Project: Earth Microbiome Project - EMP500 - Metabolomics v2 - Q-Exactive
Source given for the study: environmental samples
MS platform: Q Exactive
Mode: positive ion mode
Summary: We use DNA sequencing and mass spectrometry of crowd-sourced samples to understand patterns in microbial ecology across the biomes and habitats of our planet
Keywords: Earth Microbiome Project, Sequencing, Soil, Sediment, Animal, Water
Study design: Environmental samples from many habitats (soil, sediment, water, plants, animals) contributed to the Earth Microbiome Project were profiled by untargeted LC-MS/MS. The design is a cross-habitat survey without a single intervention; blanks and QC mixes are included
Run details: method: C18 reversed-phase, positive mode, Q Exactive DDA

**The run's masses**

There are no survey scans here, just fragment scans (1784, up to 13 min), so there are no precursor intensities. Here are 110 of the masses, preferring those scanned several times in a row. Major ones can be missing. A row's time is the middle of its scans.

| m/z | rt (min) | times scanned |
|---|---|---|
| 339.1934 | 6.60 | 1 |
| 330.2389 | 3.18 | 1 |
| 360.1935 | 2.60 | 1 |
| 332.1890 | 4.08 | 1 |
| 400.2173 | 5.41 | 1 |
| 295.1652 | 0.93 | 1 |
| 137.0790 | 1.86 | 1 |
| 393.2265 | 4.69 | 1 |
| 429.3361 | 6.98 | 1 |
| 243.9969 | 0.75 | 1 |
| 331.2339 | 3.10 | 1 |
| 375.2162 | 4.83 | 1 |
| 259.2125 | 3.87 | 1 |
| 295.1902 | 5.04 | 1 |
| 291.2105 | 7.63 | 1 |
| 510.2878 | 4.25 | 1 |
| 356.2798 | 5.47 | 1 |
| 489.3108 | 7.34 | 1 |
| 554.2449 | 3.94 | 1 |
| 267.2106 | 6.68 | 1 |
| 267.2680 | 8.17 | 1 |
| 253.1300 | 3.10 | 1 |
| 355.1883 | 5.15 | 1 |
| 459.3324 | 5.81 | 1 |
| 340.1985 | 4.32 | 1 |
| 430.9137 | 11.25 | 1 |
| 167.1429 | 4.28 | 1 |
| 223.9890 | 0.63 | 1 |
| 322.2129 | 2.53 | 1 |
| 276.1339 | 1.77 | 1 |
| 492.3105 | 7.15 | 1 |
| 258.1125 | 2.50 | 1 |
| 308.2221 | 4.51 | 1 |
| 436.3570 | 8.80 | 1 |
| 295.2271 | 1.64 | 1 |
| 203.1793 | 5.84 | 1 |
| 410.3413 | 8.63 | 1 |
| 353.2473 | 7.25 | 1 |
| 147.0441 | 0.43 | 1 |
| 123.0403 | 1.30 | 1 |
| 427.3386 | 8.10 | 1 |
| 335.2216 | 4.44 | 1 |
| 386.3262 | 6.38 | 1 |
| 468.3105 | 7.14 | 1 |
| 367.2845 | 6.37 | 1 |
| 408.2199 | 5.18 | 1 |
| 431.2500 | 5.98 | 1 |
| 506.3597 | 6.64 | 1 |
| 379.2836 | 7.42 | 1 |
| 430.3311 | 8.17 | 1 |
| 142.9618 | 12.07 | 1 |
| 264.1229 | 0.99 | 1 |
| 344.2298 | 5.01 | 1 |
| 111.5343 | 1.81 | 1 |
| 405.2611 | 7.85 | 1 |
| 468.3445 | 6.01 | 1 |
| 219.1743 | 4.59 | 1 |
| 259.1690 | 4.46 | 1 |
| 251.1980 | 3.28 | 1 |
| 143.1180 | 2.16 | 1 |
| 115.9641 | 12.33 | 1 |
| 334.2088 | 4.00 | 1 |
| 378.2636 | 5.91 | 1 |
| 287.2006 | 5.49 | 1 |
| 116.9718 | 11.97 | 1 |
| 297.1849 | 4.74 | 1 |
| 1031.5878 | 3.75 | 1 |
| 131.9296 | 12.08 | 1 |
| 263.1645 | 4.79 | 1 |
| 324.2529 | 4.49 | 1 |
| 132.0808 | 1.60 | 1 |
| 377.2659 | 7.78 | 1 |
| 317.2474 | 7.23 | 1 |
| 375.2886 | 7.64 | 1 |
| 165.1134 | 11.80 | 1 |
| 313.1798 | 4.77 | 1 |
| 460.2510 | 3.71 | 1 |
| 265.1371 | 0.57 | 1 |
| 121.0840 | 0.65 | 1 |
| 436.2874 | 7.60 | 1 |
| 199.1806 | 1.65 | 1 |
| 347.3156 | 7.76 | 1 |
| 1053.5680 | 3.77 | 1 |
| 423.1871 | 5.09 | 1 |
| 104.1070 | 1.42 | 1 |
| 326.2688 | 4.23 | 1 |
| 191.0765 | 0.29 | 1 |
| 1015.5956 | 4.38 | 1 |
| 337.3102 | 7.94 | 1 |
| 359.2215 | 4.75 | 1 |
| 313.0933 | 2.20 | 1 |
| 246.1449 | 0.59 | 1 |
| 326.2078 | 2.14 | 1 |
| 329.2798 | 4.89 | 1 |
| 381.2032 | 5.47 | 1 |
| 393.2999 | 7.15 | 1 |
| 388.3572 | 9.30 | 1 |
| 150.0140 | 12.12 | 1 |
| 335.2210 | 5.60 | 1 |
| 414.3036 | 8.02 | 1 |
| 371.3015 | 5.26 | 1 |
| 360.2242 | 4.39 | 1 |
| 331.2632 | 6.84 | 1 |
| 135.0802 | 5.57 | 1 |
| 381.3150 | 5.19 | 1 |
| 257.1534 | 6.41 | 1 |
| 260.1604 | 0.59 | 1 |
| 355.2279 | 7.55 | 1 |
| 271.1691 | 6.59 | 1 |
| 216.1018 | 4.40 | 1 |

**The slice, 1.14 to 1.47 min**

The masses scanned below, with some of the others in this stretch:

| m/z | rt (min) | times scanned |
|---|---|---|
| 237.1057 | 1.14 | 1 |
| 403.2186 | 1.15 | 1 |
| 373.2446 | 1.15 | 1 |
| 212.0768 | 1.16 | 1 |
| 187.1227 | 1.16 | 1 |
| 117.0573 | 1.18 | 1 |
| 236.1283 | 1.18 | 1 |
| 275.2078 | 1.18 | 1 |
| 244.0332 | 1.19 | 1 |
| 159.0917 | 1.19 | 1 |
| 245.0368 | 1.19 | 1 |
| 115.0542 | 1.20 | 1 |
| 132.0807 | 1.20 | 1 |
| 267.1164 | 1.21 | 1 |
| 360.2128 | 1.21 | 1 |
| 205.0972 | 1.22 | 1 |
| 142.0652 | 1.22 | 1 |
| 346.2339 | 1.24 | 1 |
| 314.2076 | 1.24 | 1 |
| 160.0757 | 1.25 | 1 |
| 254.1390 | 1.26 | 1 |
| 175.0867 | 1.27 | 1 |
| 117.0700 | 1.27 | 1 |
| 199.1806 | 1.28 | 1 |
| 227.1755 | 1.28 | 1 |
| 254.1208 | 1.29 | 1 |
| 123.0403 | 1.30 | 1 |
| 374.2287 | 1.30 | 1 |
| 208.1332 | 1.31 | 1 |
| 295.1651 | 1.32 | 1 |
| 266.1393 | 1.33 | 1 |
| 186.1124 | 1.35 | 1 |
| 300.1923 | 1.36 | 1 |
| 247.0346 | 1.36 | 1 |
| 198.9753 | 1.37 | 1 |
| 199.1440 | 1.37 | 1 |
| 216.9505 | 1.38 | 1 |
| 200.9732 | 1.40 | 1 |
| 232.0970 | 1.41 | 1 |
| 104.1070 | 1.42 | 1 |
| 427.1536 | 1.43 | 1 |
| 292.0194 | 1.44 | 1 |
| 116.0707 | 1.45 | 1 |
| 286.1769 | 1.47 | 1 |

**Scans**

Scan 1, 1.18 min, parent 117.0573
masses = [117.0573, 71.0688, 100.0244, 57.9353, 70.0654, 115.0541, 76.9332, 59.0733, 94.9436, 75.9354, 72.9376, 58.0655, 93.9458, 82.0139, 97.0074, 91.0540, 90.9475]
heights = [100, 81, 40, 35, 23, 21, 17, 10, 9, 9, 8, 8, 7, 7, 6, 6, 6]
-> No confident match or formula.

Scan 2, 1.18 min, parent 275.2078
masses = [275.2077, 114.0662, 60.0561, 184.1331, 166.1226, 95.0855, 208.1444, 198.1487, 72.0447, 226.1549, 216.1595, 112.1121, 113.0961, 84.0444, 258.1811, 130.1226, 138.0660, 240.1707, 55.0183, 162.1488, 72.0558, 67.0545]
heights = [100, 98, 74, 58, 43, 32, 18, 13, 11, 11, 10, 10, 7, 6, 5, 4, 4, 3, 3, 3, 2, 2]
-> Formula C12H26N4O3 ([M+H]+), rings plus double bonds: 2. No structure assigned.
Peak assignments: 275.2077 C12H27N4O3+ precursor; 258.1811 C12H24N3O3+ (NH3 lost); 226.1549 C11H20N3O2+; 216.1595 C11H22NO3+ (CH5N3 lost); 208.1444 C11H18N3O+; 198.1487 C11H20NO2+ (CH7N3O lost); 184.1331 C10H18NO2+ (C2H9N3O lost); 166.1226 C10H16NO+; 114.0662 C4H8N3O+; 113.0961 C7H13O+; 112.1121 C7H14N+; 95.0855 C7H11+; 84.0444 C4H6NO+; 72.0447 C3H6NO+

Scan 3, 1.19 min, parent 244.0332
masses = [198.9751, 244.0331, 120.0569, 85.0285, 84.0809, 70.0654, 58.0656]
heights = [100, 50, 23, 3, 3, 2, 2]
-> The ion is C10H15BrNO+.
Peak assignments: 244.0331 C10H15BrNO+ precursor; 198.9751 C8H8BrO+ (C2H7N lost); 120.0569 C8H8O+•

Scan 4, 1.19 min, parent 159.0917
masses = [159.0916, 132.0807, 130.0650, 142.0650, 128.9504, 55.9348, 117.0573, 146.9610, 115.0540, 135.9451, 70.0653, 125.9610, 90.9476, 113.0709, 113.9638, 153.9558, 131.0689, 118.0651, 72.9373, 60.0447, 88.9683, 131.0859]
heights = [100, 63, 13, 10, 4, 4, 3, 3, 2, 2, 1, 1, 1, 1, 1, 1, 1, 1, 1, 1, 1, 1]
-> Ion C10H11N2+, likely [M+H]+ of C10H10N2; structure open.
Peak assignments: 159.0916 C10H11N2+ precursor; 142.0650 C10H8N+ (NH3 lost); 132.0807 C9H10N+ (HCN lost); 130.0650 C9H8N+ (CH3N lost)
Chance of each structure for C10H10N2 [M+H]+: 0.15 1,2,3,4-tetrahydropyrrolo[2,3-b]indole, c1ccc2c3c([nH]c2c1)NCC3; 0.85 not listed

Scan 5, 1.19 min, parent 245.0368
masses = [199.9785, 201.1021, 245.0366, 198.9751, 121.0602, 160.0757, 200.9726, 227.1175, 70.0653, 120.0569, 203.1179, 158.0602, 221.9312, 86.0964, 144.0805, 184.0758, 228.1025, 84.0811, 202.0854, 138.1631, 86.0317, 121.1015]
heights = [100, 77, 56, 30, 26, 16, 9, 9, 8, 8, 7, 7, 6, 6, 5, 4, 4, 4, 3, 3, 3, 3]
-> Tentative composition C10H15BrNO+. What was isolated is the M+1 isotope of that ion.

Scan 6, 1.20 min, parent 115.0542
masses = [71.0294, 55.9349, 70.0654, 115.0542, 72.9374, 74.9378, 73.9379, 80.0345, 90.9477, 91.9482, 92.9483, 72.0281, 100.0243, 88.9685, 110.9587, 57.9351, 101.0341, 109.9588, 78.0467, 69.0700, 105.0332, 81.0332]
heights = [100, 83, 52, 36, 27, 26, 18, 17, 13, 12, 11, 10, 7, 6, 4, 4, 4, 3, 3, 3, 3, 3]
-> Likely inorganic or metal-containing ion. This scan alone may not settle the call.

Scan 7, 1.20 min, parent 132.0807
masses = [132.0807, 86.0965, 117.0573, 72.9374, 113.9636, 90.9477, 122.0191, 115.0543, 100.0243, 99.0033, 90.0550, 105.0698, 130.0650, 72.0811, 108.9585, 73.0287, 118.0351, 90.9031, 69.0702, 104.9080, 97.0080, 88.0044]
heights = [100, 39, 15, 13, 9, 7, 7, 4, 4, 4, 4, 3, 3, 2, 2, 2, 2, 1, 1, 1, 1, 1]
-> Tentative composition C9H10N+. May be an in-source fragment.

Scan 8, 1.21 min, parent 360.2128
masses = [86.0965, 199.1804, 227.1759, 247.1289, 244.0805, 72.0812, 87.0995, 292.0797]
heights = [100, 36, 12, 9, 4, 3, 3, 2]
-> Ion C16H30N3O6+, likely [M+H]+ of C16H29N3O6; structure open.
Peak assignments: 247.1289 C10H19N2O5+; 227.1759 C12H23N2O2+; 199.1804 C11H23N2O+; 86.0965 C5H12N+
Chance of each structure for C16H29N3O6 [M+H]+: 0.11 Ile-Ile-Asp, CCC(C)C(N)C(=O)NC(C(=O)NC(CC(=O)O)C(=O)O)C(C)CC; 0.09 Ile-Leu-Asp, CCC(C)C(N)C(=O)NC(CC(C)C)C(=O)NC(CC(=O)O)C(=O)O; 0.08 Leu-Ile-Asp, CCC(C)C(NC(=O)C(N)CC(C)C)C(=O)NC(CC(=O)O)C(=O)O; 0.06 Leu-Leu-Asp, CC(C)CC(N)C(=O)NC(CC(C)C)C(=O)NC(CC(=O)O)C(=O)O; 0.66 not listed

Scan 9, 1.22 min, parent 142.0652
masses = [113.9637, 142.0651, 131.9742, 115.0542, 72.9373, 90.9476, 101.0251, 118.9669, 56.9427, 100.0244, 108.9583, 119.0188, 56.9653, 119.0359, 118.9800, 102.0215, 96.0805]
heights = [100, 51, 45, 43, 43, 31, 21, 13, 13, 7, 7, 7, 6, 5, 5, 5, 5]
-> Comes out with scan 4, and the two masses fit one molecule, C10H10N2, as [M+H]+ there and [M+H-NH3]+ here. So this ion is probably C10H8N+.

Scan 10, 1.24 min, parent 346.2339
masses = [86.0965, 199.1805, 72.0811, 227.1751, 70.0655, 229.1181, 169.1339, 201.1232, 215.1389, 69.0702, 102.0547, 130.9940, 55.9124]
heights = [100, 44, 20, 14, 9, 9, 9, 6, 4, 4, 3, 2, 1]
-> Tentatively Leu-Thr-Ile, CCC(C)C(NC(=O)C(NC(=O)C(N)CC(C)C)C(C)O)C(=O)O or a related isomer (C16H31N3O5, [M+H]+). Class: Polypeptides.
Peak assignments: 229.1181 C10H17N2O4+; 227.1751 C12H23N2O2+; 215.1389 C10H19N2O3+; 201.1232 C9H17N2O3+; 199.1805 C11H23N2O+; 169.1339 C9H17N2O+; 86.0965 C5H12N+; 72.0811 C4H10N+; 70.0655 C4H8N+

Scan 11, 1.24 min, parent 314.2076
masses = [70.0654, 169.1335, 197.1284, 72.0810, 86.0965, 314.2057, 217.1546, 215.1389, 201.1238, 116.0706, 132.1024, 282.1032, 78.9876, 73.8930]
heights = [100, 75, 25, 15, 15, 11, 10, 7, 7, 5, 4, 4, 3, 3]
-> Likely Pro-Val-Val, CC(C)C(NC(=O)C(NC(=O)C1CCCN1)C(C)C)C(=O)O or a close isomer (C15H27N3O4, [M+H]+).
Peak assignments: 314.2057 C15H28N3O4+ precursor; 217.1546 C10H21N2O3+ (C5H7NO lost); 215.1389 C10H19N2O3+ (C5H9NO lost); 201.1238 C9H17N2O3+; 197.1284 C10H17N2O2+; 169.1335 C9H17N2O+; 132.1024 C6H14NO2+; 116.0706 C5H10NO2+; 86.0965 C5H12N+; 72.0810 C4H10N+; 70.0654 C4H8N+

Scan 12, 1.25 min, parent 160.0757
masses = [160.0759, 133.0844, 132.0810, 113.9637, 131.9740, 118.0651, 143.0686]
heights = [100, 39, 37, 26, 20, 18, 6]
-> Likely Indole-3-acetaldehyde, O=CCc1c[nH]c2ccccc12 (C10H9NO, [M+H]+).

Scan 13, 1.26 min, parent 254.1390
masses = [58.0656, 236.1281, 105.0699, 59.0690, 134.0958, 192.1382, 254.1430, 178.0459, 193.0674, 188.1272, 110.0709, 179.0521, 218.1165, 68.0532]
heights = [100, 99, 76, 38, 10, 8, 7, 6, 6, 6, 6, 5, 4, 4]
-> Ion C13H20NO4+, likely [M+H]+ of C13H19NO4; structure open.
Peak assignments: 236.1281 C13H18NO3+ (H2O lost); 192.1382 C12H18NO+ (CH2O3 lost); 188.1272 C9H18NO3+ (C4H2O lost); 134.0958 C9H12N+; 105.0699 C8H9+; 58.0656 C3H8N+

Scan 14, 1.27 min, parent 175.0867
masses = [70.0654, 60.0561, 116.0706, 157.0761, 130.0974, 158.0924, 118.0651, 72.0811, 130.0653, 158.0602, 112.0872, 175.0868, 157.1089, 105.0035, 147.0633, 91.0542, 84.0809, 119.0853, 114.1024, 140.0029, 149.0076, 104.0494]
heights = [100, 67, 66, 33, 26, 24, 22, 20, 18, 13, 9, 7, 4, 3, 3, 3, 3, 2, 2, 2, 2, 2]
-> Tentative composition C10H11N2O+. May be an in-source fragment.

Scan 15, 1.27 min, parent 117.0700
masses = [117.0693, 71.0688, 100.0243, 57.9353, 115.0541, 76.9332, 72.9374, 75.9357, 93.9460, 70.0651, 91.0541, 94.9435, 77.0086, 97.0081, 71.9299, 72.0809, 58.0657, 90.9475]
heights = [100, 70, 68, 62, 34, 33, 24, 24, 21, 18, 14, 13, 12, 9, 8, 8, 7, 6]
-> Fragments with one fitting formula: 115.0541 C9H7+, 91.0541 C7H7+. Commonly read as 91.0541 (benzyl or tropylium), though other structures fit.

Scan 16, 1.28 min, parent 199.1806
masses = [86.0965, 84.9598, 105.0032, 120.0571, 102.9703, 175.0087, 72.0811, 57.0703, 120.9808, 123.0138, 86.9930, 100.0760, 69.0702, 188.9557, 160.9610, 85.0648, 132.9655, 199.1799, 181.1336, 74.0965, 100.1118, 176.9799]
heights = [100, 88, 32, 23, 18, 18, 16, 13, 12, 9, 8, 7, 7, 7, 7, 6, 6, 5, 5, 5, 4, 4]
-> The ion is C11H23N2O+. This scan alone may not settle the call. Some main peaks are unassigned, so the spectrum may be mixed.

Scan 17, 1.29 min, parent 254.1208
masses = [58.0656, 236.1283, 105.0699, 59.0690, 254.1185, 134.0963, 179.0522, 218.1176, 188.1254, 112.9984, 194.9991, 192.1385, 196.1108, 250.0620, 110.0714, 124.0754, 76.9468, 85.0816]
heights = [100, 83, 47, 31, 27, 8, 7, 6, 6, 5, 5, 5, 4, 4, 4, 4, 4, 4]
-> Fragments with one fitting formula: 134.0963 C9H12N+, 105.0699 C8H9+, 58.0656 C3H8N+.

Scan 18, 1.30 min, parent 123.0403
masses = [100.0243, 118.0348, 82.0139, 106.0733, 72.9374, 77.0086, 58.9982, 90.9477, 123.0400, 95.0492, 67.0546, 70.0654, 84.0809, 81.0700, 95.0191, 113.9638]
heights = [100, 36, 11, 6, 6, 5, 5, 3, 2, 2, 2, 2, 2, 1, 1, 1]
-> Reads as magnesium adduct ion (MgC4H7N2O+).

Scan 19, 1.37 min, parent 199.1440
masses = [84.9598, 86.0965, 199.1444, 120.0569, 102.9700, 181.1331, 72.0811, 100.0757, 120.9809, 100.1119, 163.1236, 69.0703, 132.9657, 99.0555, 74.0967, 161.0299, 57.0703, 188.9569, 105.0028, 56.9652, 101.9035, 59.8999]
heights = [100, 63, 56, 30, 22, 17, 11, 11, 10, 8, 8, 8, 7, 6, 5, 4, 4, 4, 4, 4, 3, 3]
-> The ion is C10H19N2O2+.
Peak assignments: 199.1444 C10H19N2O2+ precursor; 181.1331 C10H17N2O+ (H2O lost); 163.1236 C10H15N2+ (2 H2O lost); 120.0569 C8H8O+•; 100.1119 C6H14N+ (C4H5NO2 lost); 100.0757 C5H10NO+ (C5H9NO lost); 99.0555 C4H7N2O+; 86.0965 C5H12N+; 74.0967 C4H12N+; 72.0811 C4H10N+; 69.0703 C5H9+; 57.0703 C4H9+
Chance of each structure: 0.20 3,6-Diisopropylpiperazine-2,5-dione, CC(C)C1NC(=O)C(C(C)C)NC1=O as [M+H]+; 0.06 Valylvaline, CC(C)C(N)C(=O)NC(C(=O)O)C(C)C as [M+H-H2O]+; 0.04 3-propan-2-yl-6-propylpiperazine-2,5-dione, CCCC1NC(=O)C(C(C)C)NC1=O as [M+H]+; 0.70 not listed

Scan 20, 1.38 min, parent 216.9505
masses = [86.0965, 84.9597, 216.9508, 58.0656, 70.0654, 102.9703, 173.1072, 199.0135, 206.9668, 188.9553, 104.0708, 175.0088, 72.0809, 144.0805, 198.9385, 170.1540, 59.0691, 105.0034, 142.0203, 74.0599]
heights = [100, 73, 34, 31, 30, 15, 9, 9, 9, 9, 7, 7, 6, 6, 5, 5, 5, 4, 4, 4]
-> No annotation.

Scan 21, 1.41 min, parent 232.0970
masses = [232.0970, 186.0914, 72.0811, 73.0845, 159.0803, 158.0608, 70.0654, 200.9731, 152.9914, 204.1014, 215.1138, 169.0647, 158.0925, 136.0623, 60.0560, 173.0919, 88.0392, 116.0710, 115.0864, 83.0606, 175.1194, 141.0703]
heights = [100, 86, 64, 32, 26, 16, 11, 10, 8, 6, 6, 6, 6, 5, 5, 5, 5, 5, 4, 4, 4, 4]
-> The ion is C13H14NO3+.
Peak assignments: 232.0970 C13H14NO3+ precursor; 204.1014 C12H14NO2+ (CO lost); 186.0914 C12H12NO+ (CH2O2 lost); 169.0647 C12H9O+ (CH5NO2 lost); 159.0803 C11H11O+ (C2H3NO2 lost); 158.0608 C10H8NO+ (C3H6O2 lost); 141.0703 C11H9+ (C2H5NO3 lost); 116.0710 C5H10NO2+; 88.0392 C3H6NO2+; 70.0654 C4H8N+

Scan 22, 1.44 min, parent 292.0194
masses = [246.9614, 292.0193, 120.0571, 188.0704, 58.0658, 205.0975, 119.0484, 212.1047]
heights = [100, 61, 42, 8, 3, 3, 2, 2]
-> Ranked ion formulas (unconfirmed): C14H11ClNO2S+, score 0.74; C7H12NNaO8P+, score 0.25. Top candidate: [M+H]+ of C14H10ClNO2S. Neutral losses: C2H7N to 246.9614.

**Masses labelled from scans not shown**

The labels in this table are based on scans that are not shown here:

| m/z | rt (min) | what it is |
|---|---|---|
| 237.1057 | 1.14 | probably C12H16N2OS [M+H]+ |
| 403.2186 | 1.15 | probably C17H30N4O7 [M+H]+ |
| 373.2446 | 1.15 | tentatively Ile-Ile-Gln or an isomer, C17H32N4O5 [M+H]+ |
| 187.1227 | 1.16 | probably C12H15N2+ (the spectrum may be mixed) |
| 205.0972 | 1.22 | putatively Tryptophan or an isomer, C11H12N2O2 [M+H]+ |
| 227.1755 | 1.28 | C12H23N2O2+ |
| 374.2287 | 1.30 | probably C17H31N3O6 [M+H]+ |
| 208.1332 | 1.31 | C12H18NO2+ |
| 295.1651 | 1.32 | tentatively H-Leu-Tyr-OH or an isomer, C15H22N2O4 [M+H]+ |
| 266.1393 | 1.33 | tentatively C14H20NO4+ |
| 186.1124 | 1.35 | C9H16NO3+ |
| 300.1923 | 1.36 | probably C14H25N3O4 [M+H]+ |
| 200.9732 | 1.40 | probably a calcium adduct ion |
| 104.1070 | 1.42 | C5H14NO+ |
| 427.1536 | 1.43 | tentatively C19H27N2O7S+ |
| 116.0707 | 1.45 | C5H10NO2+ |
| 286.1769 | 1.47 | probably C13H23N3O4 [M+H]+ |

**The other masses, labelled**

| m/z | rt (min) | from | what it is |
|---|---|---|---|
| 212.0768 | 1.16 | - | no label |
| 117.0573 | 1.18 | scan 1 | no label |
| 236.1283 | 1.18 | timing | probably [M+H-H2O]+ of the molecule that gives 254.1390 (C13H19NO4) |
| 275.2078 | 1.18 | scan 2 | probably C12H26N4O3 [M+H]+ |
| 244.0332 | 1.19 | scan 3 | C10H15BrNO+ |
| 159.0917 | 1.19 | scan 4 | probably C10H10N2 [M+H]+ |
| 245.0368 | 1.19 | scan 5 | perhaps an isotope peak of C10H15BrNO+ |
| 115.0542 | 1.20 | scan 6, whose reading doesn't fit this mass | no label |
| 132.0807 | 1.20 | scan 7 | tentatively C9H10N+ |
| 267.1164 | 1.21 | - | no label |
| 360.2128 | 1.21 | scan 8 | probably C16H29N3O6 [M+H]+ |
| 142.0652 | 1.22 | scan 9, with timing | probably [M+H-NH3]+ of the molecule that gives 159.0917 (C10H10N2) |
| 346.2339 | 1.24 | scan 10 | tentatively Leu-Thr-Ile or an isomer, C16H31N3O5 [M+H]+ |
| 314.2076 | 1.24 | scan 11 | likely Pro-Val-Val or an isomer, C15H27N3O4 [M+H]+ |
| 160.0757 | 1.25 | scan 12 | likely Indole-3-acetaldehyde, C10H9NO [M+H]+ |
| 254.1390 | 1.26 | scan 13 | probably C13H19NO4 [M+H]+ |
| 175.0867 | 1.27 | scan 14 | tentatively C10H11N2O+ |
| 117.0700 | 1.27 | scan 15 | no label |
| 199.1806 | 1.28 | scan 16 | probably C11H23N2O+ (the spectrum may be mixed) |
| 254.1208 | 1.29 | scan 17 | no label |
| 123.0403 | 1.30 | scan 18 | probably a magnesium adduct ion |
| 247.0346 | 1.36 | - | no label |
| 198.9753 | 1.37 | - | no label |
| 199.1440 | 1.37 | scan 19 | C10H19N2O2+ |
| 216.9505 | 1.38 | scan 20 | no label |
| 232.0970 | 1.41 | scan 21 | C13H14NO3+ |
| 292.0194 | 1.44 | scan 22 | no label |

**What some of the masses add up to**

- At 1.19 min, 2 masses probably come from one molecule, C10H10N2: 159.0917 [M+H]+ and 142.0652 [M+H-NH3]+.
- At 1.26 min, 2 masses probably come from one molecule, C13H19NO4: 254.1390 [M+H]+ and 236.1283 [M+H-H2O]+.